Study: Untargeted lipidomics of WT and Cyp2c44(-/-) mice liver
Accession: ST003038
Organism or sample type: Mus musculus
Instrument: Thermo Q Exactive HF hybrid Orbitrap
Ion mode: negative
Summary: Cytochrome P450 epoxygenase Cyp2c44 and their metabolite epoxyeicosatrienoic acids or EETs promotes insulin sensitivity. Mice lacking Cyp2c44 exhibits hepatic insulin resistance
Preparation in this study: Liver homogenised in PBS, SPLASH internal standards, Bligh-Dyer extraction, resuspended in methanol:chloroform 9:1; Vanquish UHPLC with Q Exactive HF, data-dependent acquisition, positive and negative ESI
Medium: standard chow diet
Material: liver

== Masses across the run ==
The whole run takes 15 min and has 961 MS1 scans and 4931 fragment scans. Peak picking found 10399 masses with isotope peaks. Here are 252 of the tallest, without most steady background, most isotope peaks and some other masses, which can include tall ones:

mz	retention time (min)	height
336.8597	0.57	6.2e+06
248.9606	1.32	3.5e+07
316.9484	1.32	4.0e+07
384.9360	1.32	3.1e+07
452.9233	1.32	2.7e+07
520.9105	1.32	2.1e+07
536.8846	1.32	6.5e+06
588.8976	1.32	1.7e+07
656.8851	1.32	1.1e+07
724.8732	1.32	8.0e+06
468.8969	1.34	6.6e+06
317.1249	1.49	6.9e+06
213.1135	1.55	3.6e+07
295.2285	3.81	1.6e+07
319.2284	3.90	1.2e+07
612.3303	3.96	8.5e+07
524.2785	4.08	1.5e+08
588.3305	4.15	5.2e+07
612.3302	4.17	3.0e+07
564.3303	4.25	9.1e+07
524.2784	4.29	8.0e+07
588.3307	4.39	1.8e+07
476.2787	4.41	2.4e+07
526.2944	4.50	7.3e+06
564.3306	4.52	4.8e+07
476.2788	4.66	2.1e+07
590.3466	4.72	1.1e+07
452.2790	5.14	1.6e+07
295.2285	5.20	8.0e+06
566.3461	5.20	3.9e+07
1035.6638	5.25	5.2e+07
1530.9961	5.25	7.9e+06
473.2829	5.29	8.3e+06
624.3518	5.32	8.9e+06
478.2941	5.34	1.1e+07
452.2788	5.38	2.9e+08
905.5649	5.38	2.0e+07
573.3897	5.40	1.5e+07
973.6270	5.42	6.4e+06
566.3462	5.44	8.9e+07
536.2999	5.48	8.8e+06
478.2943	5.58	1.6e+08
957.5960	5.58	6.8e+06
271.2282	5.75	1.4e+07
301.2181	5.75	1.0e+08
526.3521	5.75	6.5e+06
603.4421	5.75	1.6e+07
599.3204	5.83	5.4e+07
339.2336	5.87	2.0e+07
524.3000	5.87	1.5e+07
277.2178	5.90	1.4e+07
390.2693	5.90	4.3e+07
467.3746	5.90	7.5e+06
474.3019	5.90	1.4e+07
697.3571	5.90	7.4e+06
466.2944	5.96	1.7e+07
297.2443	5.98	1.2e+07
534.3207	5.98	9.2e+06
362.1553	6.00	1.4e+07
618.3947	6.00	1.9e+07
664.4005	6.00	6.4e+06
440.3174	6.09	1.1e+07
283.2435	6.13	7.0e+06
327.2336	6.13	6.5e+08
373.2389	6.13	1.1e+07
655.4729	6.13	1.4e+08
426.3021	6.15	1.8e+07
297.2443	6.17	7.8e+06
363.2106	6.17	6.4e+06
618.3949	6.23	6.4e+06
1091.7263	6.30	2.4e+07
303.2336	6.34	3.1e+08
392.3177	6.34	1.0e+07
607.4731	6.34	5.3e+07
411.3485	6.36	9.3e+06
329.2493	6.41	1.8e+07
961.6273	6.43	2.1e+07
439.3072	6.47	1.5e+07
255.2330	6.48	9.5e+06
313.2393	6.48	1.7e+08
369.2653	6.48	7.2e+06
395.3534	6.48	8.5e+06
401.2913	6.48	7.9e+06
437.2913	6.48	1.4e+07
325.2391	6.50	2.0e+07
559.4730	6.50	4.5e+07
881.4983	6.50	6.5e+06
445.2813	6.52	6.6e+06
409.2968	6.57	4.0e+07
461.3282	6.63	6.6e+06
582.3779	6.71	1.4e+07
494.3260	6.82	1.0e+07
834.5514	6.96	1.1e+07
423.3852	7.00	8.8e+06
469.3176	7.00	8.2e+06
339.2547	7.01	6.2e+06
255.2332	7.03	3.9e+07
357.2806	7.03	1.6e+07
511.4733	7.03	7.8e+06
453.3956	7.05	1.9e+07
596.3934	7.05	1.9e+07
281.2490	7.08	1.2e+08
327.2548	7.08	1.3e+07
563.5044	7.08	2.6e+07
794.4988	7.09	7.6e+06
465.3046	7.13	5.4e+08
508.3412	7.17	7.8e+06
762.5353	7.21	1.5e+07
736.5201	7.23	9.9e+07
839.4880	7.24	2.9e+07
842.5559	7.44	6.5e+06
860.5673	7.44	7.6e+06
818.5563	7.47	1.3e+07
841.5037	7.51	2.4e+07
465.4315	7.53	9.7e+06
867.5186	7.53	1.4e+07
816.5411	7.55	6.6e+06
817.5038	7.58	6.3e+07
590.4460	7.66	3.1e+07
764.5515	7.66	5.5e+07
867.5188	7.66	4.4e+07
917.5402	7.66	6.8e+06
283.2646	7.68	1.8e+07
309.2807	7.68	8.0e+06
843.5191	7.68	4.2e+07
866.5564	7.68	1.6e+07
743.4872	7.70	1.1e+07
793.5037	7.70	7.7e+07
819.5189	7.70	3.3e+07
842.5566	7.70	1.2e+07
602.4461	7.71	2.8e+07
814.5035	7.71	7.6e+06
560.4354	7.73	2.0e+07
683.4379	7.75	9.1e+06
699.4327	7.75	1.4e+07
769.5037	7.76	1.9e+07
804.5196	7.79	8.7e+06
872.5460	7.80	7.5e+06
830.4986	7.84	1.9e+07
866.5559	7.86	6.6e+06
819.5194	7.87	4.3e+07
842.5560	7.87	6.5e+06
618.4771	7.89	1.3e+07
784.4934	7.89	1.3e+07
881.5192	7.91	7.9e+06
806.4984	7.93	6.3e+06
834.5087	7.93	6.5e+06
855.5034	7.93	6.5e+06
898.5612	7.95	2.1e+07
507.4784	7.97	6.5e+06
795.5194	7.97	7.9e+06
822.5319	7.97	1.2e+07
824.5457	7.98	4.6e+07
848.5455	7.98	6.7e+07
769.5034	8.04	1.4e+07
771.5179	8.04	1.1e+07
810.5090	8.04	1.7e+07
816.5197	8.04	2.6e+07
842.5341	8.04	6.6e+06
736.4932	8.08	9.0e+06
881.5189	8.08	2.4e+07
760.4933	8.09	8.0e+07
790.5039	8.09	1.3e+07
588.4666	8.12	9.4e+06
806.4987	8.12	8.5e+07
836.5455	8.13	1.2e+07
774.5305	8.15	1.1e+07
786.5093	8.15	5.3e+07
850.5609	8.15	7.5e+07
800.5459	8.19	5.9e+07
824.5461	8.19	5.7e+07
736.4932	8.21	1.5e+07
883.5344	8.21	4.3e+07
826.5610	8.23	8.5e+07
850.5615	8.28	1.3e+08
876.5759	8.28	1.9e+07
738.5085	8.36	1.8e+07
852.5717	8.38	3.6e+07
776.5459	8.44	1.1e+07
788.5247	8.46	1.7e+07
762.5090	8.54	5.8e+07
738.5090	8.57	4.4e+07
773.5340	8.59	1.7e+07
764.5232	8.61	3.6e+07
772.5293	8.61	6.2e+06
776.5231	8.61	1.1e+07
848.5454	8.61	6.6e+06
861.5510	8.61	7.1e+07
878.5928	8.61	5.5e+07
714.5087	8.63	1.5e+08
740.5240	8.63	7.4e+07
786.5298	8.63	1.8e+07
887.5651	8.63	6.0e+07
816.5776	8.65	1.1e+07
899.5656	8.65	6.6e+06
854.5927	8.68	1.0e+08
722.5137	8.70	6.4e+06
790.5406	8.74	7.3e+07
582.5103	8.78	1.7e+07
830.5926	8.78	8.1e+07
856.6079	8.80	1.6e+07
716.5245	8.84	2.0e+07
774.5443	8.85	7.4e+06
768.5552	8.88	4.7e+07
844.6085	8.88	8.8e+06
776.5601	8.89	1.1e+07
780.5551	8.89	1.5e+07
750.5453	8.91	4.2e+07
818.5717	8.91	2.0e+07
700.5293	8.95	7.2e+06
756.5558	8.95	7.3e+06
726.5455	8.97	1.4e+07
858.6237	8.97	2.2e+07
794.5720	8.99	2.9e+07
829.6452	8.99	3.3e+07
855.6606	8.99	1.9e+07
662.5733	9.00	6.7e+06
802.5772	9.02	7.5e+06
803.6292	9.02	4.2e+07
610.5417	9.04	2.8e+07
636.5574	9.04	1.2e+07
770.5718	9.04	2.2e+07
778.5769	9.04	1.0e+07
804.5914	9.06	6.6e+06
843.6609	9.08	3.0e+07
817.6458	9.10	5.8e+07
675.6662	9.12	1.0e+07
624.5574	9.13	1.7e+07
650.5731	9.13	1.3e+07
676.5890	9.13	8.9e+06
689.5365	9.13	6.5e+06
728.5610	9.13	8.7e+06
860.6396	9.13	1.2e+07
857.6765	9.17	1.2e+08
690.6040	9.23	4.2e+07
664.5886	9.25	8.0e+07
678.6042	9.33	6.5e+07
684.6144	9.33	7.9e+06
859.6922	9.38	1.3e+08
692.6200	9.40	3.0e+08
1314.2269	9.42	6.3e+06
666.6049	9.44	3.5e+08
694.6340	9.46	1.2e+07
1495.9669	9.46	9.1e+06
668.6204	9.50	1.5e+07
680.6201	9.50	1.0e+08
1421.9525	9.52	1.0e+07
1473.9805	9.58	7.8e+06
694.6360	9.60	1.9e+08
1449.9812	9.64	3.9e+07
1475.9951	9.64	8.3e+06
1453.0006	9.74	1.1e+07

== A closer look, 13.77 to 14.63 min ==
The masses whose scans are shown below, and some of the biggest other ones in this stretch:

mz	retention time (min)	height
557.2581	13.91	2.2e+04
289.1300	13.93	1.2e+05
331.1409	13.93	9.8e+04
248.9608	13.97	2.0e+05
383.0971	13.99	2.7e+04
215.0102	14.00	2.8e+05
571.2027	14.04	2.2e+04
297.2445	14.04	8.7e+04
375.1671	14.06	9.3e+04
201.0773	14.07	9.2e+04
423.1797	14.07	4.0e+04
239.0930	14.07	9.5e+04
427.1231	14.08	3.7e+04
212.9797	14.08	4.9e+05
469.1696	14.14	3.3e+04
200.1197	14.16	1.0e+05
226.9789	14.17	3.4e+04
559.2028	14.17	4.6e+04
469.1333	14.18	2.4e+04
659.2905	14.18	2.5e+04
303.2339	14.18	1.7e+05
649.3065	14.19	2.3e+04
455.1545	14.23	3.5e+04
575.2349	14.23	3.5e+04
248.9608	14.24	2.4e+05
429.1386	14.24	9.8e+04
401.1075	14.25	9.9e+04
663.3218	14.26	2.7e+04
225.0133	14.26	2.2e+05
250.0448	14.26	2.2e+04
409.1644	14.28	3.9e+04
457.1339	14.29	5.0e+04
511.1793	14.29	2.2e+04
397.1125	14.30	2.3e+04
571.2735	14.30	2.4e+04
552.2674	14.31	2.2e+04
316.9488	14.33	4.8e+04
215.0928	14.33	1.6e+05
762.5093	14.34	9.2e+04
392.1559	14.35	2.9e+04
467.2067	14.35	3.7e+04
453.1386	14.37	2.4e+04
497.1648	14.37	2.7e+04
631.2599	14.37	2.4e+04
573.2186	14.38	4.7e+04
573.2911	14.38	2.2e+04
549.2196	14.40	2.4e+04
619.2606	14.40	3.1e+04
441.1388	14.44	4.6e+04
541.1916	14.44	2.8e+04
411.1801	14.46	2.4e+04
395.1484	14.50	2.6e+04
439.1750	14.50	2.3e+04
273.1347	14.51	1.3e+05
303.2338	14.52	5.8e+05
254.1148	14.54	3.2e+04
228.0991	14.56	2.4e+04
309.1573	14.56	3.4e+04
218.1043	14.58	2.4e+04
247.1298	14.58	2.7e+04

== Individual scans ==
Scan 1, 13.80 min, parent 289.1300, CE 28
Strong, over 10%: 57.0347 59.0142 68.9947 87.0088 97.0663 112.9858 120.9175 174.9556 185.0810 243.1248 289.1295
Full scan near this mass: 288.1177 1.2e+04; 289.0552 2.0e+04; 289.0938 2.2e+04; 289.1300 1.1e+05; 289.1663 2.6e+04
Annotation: Tentative composition C13H21O7-. Another ion of the same compound would help confirm this.

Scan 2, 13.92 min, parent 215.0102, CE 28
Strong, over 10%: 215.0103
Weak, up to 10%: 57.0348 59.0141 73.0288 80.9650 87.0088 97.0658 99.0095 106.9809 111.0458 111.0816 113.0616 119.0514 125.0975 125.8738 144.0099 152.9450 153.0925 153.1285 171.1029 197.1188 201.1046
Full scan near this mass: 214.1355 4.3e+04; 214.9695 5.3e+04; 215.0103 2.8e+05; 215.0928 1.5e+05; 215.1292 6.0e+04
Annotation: Tentative composition C10H3N2O4-. The call may need more than this one scan. The spectrum may be mixed.

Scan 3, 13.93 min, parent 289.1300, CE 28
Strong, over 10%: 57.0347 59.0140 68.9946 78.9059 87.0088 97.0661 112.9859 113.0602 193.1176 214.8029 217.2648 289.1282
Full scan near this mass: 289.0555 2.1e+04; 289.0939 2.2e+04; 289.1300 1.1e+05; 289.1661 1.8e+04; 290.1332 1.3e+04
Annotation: Tentative composition C13H21O7-. Another ion of the same compound would help confirm this. Much of the strong signal is not assigned to this ion.

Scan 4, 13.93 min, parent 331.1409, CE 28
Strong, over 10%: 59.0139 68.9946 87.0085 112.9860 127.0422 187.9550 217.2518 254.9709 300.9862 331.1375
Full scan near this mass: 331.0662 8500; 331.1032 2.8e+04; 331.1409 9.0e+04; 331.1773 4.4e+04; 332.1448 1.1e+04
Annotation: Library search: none. No formula scored well. By mass alone: 87.0085 C3H3O3-, 59.0139 C2H3O2-. The spectrum may be mixed.

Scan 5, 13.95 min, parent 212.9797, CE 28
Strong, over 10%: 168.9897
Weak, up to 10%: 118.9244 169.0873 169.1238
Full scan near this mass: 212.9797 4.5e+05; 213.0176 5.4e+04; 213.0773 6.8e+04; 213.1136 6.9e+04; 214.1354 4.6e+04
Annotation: [M-H]- of C4HF7O2; best candidate, uncertain: PFBA, O=C(O)C(F)(F)C(F)(F)C(F)(F)F. Likely class: Alkyl halides.
Structure candidates for C4HF7O2 [M-H]-, most likely first: PFBA, O=C(O)C(F)(F)C(F)(F)C(F)(F)F 58%; not listed 42%
Peaks: 168.9897 C3F7-

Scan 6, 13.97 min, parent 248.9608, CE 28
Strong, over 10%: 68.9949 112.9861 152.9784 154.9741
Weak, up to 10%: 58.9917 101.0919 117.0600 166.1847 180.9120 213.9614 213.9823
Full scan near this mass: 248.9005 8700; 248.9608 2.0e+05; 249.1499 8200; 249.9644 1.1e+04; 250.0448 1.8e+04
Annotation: Reads as inorganic or metal-containing ion.

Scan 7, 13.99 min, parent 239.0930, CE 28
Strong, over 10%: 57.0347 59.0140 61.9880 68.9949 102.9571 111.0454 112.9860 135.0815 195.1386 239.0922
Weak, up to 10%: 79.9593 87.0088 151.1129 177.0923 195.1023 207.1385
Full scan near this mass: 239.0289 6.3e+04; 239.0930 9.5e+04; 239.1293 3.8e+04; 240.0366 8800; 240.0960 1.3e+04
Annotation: Ion formula C12H15O5-; adduct and structure open. Another ion of the same compound would help confirm this. Much of the strong signal is not assigned to this ion. The spectrum may be mixed.

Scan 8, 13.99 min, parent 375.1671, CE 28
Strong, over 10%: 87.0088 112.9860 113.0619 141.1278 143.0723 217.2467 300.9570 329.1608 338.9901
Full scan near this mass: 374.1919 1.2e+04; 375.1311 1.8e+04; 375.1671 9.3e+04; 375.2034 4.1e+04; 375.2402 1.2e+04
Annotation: Tentative composition C17H27O9-. This scan alone may not settle the call. The spectrum may be mixed.
Peaks: 329.1608 C16H25O7-; 143.0723 C7H11O3-; 141.1278 C9H17O-; 113.0619 C6H9O2-; 87.0088 C3H3O3-

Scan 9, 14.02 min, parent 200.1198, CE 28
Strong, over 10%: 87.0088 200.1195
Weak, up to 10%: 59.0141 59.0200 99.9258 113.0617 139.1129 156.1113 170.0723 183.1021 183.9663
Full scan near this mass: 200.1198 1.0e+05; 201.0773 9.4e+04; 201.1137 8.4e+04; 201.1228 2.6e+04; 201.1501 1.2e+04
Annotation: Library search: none. No formula scored well. By mass alone: 170.0723 C10H8N3-, 139.1129 C9H15O-.

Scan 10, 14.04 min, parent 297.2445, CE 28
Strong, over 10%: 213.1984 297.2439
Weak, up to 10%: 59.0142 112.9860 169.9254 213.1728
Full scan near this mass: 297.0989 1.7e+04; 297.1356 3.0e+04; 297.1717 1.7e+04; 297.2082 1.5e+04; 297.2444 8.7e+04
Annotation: Tentative composition C18H33O3-. This scan alone may not settle the call. The spectrum may be mixed.

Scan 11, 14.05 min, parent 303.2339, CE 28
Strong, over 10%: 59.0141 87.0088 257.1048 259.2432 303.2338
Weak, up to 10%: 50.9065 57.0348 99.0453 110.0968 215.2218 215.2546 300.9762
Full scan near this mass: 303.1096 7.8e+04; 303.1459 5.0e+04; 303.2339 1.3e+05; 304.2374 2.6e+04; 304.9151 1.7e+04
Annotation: Ion formula C20H31O2-; adduct and structure open. This scan alone may not settle the call. The spectrum may be mixed.

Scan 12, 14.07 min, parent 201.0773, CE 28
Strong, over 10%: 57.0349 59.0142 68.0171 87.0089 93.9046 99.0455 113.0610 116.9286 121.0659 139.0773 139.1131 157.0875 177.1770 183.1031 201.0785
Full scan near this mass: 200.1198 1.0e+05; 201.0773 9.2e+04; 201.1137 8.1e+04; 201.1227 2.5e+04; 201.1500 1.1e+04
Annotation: Tentative composition C9H13O5-. This scan alone may not settle the call. The spectrum may be mixed.
Peaks: 201.0785 C9H13O5- (precursor); 157.0875 C8H13O3-; 139.0773 C8H11O2-; 121.0659 C8H9O-; 113.0610 C6H9O2-; 99.0455 C5H7O2-; 87.0089 C3H3O3-; 59.0142 C2H3O2-; 57.0349 C3H5O-

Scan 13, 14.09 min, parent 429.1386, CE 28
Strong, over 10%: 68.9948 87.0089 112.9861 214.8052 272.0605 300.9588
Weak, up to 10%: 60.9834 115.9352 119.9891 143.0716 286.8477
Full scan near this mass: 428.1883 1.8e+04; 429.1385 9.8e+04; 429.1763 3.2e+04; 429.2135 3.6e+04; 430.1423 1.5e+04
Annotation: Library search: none. No formula scored well. By mass alone: 143.0716 C7H11O3-, 87.0089 C3H3O3-. The spectrum may be mixed.

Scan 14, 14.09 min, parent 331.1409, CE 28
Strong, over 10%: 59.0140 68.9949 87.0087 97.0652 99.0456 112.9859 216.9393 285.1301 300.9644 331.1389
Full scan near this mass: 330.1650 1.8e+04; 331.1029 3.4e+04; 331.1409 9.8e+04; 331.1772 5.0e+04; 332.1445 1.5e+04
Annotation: Tentative composition C15H23O8-. Another ion of the same compound would help confirm this. The spectrum may be mixed.

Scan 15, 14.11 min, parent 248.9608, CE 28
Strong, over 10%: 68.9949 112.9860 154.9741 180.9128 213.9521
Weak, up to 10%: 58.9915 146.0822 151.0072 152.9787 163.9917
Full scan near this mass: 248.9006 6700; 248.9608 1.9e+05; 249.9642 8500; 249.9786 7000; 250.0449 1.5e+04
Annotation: Reads as inorganic or metal-containing ion.

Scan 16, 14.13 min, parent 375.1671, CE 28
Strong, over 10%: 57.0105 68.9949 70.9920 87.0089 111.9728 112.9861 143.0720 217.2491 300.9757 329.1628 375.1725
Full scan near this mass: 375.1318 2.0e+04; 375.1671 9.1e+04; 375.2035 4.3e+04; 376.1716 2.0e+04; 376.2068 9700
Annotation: Tentative composition C17H27O9-. This scan alone may not settle the call. Much of the strong signal is not assigned to this ion.

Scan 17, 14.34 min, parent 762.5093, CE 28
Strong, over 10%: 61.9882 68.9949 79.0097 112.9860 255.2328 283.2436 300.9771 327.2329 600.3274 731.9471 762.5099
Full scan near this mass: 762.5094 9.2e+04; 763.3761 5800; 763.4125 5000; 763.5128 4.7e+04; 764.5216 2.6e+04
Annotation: Ion formula C43H73NO8P-; adduct and structure open. Likely class: Glycerophospholipids.
Peaks: 762.5099 C43H73NO8P- (precursor); 327.2329 C22H31O2-; 283.2436 C21H31-; 255.2328 C16H31O2-

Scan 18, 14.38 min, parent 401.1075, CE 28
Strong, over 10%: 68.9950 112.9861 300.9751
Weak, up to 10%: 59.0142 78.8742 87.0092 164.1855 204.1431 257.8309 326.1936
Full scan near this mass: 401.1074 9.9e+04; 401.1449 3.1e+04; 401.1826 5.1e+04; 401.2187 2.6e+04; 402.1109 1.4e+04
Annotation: Ion formula C15H20F3O9-; adduct and structure open. Another ion of the same compound would help confirm this.
Peaks: 112.9861 C2F3O2-; 87.0092 C3H3O3-; 68.9950 CF3-; 59.0142 C2H3O2-

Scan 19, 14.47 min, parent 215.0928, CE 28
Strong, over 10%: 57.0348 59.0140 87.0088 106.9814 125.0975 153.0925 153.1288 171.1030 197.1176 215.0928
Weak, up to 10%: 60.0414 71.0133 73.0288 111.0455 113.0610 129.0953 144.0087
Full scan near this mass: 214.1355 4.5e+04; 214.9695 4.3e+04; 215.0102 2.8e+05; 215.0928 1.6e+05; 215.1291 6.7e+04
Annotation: Ion formula C10H15O5-; adduct and structure open.
Peaks: 215.0928 C10H15O5- (precursor); 171.1030 C9H15O3-; 153.0925 C9H13O2-; 125.0975 C8H13O-; 113.0610 C6H9O2-; 111.0455 C6H7O2-; 87.0088 C3H3O3-; 73.0288 C3H5O2-; 71.0133 C3H3O2-; 59.0140 C2H3O2-; 57.0348 C3H5O-

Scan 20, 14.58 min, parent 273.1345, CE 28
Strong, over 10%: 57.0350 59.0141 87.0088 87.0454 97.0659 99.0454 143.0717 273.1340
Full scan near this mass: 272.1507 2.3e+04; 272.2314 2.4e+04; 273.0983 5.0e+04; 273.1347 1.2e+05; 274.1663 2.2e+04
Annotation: Ion formula C13H21O6-; adduct and structure open.
Peaks: 273.1340 C13H21O6- (precursor); 143.0717 C7H11O3-; 99.0454 C5H7O2-; 97.0659 C6H9O-; 87.0454 C4H7O2-; 87.0088 C3H3O3-; 59.0141 C2H3O2-; 57.0350 C3H5O-

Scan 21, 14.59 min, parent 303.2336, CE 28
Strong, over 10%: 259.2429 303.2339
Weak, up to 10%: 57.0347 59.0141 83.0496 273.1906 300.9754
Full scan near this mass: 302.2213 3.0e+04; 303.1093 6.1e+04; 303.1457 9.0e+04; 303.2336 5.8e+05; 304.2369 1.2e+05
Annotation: Likely formula C20H32O2 ([M-H]-, ion C20H31O2-). Likely class: Fatty Acyls.
Peaks: 303.2339 C20H31O2- (precursor); 259.2429 C19H31-; 83.0496 C5H7O-; 59.0141 C2H3O2-; 57.0347 C3H5O-

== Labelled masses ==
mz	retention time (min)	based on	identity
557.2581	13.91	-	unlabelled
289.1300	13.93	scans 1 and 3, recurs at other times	tentatively C13H21O7- (perhaps background, or a peak's tail)
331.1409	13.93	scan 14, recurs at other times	tentatively C15H23O8- (the spectrum may be mixed) (perhaps background, or a peak's tail)
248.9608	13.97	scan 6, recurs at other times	probably an inorganic or metal-containing ion (perhaps background, or a peak's tail)
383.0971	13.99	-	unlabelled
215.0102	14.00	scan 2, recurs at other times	tentatively C10H3N2O4- (the spectrum may be mixed) (perhaps background, or a peak's tail)
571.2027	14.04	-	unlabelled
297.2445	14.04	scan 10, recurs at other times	tentatively C18H33O3- (the spectrum may be mixed) (perhaps background, or a peak's tail)
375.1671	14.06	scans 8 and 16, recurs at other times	tentatively C17H27O9- (the spectrum may be mixed) (perhaps background, or a peak's tail)
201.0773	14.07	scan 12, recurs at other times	tentatively C9H13O5- (the spectrum may be mixed) (perhaps background, or a peak's tail)
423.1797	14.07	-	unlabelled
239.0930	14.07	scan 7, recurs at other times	probably C12H15O5- (the spectrum may be mixed) (perhaps background, or a peak's tail)
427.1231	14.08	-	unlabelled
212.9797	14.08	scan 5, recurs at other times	tentatively PFBA, C4HF7O2 [M-H]-, usually a lab contaminant (perhaps background, or a peak's tail)
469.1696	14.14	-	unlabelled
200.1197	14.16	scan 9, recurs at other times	unlabelled (perhaps background, or a peak's tail)
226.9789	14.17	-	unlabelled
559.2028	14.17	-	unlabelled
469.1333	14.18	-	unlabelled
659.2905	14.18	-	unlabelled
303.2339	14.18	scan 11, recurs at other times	probably C20H31O2- (the spectrum may be mixed) (perhaps background, or a peak's tail)
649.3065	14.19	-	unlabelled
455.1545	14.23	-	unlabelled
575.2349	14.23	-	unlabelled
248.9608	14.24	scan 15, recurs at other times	probably an inorganic or metal-containing ion (perhaps background, or a peak's tail)
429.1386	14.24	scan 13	unlabelled
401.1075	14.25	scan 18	probably C15H20F3O9-
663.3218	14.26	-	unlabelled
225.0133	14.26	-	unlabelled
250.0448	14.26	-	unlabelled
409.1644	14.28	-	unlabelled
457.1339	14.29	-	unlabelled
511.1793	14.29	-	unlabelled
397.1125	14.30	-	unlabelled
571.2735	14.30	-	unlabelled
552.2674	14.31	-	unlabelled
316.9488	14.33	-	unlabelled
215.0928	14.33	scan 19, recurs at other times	C10H15O5- (perhaps background, or a peak's tail)
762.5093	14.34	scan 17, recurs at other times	C43H73NO8P- (perhaps background, or a peak's tail)
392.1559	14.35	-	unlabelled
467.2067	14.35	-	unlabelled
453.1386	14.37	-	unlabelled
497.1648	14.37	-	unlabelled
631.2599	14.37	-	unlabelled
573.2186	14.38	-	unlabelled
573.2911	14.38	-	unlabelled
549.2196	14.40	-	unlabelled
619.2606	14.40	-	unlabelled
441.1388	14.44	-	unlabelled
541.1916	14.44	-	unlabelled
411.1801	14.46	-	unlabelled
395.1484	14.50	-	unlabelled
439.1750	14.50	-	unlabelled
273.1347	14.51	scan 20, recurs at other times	C13H21O6- (perhaps background, or a peak's tail)
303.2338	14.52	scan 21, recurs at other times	probably C20H32O2 [M-H]- (perhaps background, or a peak's tail)
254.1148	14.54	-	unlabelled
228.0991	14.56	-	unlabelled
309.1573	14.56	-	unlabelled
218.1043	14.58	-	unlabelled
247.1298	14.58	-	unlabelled